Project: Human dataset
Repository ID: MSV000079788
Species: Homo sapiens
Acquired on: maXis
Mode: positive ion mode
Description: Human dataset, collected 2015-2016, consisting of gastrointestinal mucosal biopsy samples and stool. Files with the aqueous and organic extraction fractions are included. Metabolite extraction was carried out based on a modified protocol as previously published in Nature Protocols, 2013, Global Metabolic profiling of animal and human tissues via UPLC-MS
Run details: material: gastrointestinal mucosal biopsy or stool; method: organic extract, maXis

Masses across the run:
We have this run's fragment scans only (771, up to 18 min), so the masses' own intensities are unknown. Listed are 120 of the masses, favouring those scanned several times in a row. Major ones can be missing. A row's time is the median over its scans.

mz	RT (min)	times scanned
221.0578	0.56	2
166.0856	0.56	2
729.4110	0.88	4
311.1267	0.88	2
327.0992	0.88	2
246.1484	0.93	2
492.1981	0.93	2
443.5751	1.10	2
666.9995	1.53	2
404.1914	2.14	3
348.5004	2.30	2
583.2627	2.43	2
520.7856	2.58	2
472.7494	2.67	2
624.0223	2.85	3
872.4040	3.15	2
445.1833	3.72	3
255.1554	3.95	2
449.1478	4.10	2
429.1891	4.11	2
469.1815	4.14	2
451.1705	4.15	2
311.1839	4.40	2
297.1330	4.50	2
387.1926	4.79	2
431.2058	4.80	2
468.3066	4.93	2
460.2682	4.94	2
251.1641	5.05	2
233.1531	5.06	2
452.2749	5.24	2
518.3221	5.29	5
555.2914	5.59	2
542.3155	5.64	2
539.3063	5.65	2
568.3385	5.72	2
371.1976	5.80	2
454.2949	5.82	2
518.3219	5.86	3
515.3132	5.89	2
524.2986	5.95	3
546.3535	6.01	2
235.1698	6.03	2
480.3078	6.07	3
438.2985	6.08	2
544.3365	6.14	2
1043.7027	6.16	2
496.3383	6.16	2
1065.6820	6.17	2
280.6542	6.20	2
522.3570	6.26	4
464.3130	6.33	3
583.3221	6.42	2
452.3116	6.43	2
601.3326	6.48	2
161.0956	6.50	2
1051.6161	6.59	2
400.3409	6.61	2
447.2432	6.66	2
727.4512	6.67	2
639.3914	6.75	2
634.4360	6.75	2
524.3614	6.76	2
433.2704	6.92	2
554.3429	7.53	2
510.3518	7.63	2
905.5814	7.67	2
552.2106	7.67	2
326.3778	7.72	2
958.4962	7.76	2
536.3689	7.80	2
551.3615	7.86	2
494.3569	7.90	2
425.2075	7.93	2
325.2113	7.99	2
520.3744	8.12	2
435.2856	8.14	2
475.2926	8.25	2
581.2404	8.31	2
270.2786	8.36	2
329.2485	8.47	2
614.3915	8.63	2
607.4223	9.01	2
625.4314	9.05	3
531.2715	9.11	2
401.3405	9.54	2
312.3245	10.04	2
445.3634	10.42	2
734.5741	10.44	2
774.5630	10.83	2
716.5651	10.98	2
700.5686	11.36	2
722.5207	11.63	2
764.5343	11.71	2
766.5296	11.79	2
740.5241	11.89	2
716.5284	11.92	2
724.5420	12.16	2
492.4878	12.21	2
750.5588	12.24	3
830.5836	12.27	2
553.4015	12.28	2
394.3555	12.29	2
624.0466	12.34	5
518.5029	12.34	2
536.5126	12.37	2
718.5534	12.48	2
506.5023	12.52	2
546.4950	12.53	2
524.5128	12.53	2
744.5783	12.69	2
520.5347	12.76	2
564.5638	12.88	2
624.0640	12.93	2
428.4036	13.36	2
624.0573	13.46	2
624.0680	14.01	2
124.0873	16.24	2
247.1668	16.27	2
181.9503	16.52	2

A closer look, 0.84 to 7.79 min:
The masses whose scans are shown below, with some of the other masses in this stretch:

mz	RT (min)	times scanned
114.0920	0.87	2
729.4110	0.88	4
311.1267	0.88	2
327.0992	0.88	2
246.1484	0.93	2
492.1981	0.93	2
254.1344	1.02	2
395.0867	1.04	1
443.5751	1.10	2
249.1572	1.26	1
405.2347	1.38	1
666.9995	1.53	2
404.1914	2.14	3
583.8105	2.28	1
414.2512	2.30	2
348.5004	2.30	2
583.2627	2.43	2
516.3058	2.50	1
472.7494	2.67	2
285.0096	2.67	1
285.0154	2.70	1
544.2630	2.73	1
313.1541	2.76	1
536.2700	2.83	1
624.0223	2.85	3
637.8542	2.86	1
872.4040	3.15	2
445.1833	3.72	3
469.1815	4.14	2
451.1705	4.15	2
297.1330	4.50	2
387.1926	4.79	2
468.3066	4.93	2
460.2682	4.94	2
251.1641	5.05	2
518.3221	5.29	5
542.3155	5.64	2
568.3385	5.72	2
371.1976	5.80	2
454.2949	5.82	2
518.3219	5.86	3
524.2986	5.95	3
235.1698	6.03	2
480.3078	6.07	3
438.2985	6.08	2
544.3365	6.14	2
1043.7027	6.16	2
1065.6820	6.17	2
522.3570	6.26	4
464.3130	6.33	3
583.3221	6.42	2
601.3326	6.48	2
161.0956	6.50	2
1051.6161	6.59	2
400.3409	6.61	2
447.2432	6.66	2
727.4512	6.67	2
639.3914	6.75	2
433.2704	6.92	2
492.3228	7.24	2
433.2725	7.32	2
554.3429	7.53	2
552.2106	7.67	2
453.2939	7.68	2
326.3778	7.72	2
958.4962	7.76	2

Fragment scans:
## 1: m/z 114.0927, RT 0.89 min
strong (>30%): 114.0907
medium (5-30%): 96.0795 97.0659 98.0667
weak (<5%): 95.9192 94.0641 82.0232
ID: Precursor loses NH3 to 97.0659.

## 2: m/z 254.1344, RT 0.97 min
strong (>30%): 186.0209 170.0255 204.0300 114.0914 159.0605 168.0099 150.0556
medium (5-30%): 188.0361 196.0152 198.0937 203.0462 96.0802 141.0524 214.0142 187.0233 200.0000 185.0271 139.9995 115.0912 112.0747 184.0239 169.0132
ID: Fragments with one fitting formula: 114.0914 C6H12NO+, 96.0802 C6H10N+.

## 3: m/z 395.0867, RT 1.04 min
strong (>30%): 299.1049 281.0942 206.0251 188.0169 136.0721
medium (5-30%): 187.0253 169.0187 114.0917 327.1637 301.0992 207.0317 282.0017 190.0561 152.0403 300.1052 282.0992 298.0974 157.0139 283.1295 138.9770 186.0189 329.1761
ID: Fragments with one fitting formula: 114.0917 C6H12NO+. Tentative formulas, best first: C15H20N2NaO7S+ 0.10.

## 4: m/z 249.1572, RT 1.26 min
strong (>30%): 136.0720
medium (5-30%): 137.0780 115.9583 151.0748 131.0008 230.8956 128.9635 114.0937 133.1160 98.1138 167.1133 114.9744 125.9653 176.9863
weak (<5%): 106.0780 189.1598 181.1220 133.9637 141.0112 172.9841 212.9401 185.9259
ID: Best ion formula, uncertain: C12H22N2NaO2+. Another ion of the same compound would help confirm this.
Peaks:
136.0720: C6H11NNaO+
151.0748: C9H11O2+
181.1220: C11H17O2+ (loss of CH5N2Na)

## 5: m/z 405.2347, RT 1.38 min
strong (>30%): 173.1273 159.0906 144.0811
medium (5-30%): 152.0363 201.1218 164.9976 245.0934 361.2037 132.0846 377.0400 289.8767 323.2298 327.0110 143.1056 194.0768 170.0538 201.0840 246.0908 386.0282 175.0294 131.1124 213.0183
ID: Fragments with one fitting formula: 159.0906 C10H11N2+, 144.0811 C10H10N+.

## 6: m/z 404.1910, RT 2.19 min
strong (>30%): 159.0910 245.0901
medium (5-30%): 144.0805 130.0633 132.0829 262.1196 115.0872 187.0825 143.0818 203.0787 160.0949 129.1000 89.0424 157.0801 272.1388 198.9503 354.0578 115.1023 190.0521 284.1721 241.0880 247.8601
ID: Best ion formula, uncertain: C19H26N5O5+.
Peaks:
115.0872: C5H11N2O+
143.0818: C6H11N2O2+
144.0805: C10H10N+
159.0910: C10H11N2+
187.0825: C6H11N4O3+
272.1388: C15H18N3O2+
Structure candidates for C19H25N5O5 [M+H]+, most likely first:
CC(NC(=O)C(N)Cc1c[nH]c2ccccc12)C(=O)NC(C)C(=O)NCC(=O)O (in silico) (4%)
CC(NC(=O)C(CCC(N)=O)NC(=O)C(N)Cc1c[nH]c2ccccc12)C(=O)O (3%)
CC(N)C(=O)NC(C)C(=O)NC(Cc1c[nH]c2ccccc12)C(=O)NCC(=O)O (in silico) (3%)
not listed (90%)

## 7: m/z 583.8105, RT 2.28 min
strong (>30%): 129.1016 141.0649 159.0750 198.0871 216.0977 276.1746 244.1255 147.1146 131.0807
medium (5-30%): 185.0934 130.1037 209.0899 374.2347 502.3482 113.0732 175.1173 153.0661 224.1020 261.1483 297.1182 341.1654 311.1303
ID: Fragments with one fitting formula: 141.0649 C6H9N2O2+, 131.0807 C5H11N2O2+.

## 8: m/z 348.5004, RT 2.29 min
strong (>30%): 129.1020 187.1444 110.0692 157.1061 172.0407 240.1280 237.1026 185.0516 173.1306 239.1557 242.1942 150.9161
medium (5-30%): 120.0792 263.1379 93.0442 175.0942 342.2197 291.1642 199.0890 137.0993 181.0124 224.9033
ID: Fragments with one fitting formula: 129.1020 C6H13N2O+, 93.0442 C5H5N2+.

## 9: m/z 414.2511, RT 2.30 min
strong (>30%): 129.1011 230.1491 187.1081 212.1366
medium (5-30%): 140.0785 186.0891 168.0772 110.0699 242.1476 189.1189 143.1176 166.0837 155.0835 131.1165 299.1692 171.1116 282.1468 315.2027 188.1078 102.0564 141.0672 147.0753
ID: Fragments with one fitting formula: 147.0753 C5H11N2O3+.

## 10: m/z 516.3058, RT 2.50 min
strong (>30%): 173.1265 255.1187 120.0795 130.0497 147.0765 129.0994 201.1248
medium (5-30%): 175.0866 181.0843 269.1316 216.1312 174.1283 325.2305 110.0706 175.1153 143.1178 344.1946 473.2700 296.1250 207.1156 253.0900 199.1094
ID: Fragments with one fitting formula: 143.1178 C7H15N2O+, 130.0497 C5H8NO3+, 110.0706 C5H8N3+.

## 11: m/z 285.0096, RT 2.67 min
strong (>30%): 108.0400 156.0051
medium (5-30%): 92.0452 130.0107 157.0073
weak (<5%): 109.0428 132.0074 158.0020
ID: Best ion formula, uncertain: C9H9N4O3S2+.

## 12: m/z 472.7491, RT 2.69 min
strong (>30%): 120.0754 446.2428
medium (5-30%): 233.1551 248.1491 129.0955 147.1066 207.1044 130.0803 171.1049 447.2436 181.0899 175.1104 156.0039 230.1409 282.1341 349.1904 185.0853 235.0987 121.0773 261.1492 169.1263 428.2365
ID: Not annotated.

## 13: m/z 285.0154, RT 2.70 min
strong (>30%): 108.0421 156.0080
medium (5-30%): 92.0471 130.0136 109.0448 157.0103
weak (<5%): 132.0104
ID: Tentative formulas, best first: C10H9N2O6S+ 0.10.

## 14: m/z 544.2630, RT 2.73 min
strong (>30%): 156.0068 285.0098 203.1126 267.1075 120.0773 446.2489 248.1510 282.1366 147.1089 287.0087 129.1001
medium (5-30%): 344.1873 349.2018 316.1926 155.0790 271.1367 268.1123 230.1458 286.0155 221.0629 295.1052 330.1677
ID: No annotation.

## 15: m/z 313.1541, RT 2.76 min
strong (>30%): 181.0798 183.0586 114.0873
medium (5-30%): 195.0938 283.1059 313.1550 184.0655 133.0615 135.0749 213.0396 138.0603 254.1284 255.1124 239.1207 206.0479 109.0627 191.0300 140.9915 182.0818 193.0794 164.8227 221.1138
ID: The ion is C18H21N2O3+. This scan alone may not settle the call. Much of the strong signal is not assigned to this ion.

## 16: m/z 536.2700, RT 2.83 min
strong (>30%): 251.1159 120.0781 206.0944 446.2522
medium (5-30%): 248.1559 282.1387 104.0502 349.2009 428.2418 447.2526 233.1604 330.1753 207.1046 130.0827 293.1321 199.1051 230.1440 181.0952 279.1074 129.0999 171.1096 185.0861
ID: Unknown.

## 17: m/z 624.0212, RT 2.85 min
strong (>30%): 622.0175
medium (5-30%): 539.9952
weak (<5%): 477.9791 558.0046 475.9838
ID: Likely inorganic or metal-containing ion.

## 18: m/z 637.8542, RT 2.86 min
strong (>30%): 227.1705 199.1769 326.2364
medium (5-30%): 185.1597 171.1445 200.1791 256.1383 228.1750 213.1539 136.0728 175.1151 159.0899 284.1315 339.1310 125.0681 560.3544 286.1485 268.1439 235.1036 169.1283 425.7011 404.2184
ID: Unassigned.

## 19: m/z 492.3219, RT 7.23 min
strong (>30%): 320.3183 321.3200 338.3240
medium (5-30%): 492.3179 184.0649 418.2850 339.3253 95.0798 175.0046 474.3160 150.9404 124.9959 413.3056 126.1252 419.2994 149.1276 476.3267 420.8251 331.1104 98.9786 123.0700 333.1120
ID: Fragments with one fitting formula: 149.1276 C6H17N2O2+.

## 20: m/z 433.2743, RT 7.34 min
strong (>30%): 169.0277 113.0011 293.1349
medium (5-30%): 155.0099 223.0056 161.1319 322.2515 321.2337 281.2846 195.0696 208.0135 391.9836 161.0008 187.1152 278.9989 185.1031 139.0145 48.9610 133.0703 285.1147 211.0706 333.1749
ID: Fragments with one fitting formula: 161.1319 C12H17+.

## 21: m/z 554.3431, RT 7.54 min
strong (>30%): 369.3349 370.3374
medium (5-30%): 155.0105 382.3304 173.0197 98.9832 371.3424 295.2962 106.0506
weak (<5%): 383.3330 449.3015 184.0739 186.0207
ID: Probably LPS 20:0, C26H52NO9P, as [M+H]+.
Peaks:
98.9832: H4O4P+
106.0506: C3H8NO3+
155.0105: C3H8O5P+
173.0197: C3H10O6P+
369.3349: C23H45O3+
382.3304: C23H44NO3+
449.3015: C23H46O6P+

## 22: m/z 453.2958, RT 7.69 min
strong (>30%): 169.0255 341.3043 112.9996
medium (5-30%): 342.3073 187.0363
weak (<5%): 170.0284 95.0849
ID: Tentatively CCCCCCCCCCCCCCCCCC(=O)OCC(O)COP(=O)(O)OC or a related isomer (C22H45O7P, [M+H]+).
Peaks:
112.9996: CH6O4P+
169.0255: C4H10O5P+
187.0363: C4H12O6P+
341.3043: C21H41O3+
Structure candidates for C22H45O7P [M+H]+, most likely first:
CCCCCCCCCCCCCCCCCC(=O)OCC(O)COP(=O)(O)OC (39%)
CCCCCCCCCCCCCCCCCC(=O)OC(CO)COP(=O)(O)OC (in silico) (3%)
not listed (58%)

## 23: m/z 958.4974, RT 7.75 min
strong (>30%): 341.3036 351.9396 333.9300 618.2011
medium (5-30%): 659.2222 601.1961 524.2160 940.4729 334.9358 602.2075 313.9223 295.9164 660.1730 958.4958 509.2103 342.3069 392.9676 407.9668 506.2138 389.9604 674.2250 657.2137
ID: Best ion formula, uncertain: C47H76NO19+.
Peaks:
341.3036: C21H41O3+
407.9668: C11H6NO16+
509.2103: C36H29O3+
601.1961: C23H37O18+
602.2075: C26H36NO15+
618.2011: C26H36NO16+
659.2222: C25H41NO19+•
660.1730: C27H34NO18+
674.2250: C29H40NO17+
958.4958: precursor

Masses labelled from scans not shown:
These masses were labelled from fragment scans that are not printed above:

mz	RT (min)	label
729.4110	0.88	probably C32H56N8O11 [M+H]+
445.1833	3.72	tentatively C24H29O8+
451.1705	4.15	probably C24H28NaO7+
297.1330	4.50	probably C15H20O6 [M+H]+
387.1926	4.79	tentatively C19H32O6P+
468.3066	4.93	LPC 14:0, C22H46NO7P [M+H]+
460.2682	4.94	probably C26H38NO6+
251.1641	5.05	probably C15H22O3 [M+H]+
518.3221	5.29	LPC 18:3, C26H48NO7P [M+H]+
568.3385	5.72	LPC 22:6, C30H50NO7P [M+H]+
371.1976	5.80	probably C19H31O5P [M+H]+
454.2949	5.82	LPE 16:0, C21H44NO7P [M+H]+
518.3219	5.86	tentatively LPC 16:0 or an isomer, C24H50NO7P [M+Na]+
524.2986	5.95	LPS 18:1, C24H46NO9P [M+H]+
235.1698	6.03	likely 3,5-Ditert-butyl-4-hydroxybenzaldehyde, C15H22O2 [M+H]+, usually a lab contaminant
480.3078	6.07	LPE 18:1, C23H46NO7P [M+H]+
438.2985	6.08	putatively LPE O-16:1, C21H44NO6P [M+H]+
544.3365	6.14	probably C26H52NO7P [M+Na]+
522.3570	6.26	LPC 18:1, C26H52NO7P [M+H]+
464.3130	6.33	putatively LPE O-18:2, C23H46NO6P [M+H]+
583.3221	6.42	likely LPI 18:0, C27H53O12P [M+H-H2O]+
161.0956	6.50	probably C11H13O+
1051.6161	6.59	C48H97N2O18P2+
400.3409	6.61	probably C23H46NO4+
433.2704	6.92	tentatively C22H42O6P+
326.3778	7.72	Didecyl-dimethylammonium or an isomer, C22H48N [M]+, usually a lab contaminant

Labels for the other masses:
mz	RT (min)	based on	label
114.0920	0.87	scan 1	unassigned
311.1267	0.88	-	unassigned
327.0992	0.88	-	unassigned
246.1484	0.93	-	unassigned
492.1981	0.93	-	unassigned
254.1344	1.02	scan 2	unassigned
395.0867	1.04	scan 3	unassigned
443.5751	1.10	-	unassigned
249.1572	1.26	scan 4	tentatively C12H22N2NaO2+
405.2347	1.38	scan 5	unassigned
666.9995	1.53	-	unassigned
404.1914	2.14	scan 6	tentatively C19H26N5O5+
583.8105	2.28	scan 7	unassigned
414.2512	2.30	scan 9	unassigned
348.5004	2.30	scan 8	unassigned
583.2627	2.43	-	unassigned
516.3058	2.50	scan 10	unassigned
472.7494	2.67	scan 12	unassigned
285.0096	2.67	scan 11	tentatively C9H9N4O3S2+
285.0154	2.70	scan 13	unassigned
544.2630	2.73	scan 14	unassigned
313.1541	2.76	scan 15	probably C18H21N2O3+ (the spectrum may be mixed)
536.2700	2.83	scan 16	unassigned
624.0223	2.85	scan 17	probably an inorganic or metal-containing ion
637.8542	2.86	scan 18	unassigned
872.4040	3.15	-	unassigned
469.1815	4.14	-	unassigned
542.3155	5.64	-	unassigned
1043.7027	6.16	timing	probably [2M+H]+ of the molecule that gives 544.3365 (C26H52NO7P)
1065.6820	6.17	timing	probably [2M+Na]+ of the molecule that gives 544.3365 (C26H52NO7P)
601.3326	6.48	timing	probably [M+H]+ of the molecule that gives 583.3221 (likely LPI 18:0)
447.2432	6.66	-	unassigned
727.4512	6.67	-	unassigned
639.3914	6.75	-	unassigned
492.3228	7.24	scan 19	unassigned
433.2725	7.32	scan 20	unassigned
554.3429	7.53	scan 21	likely LPS 20:0, C26H52NO9P [M+H]+
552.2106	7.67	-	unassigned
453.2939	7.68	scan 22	tentatively CCCCCCCCCCCCCCCCCC(=O)OCC(O)COP(=O)(O)OC or an isomer, C22H45O7P [M+H]+
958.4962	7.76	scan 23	tentatively C47H76NO19+

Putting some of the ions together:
- At 6.14 min, 3 masses probably come from one molecule, C26H52NO7P: 544.3365 [M+Na]+, 1043.7027 [2M+H]+ and 1065.6820 [2M+Na]+.
- At 6.42 min, 2 masses probably come from one molecule, likely LPI 18:0 (C27H53O12P): 583.3221 [M+H-H2O]+ and 601.3326 [M+H]+.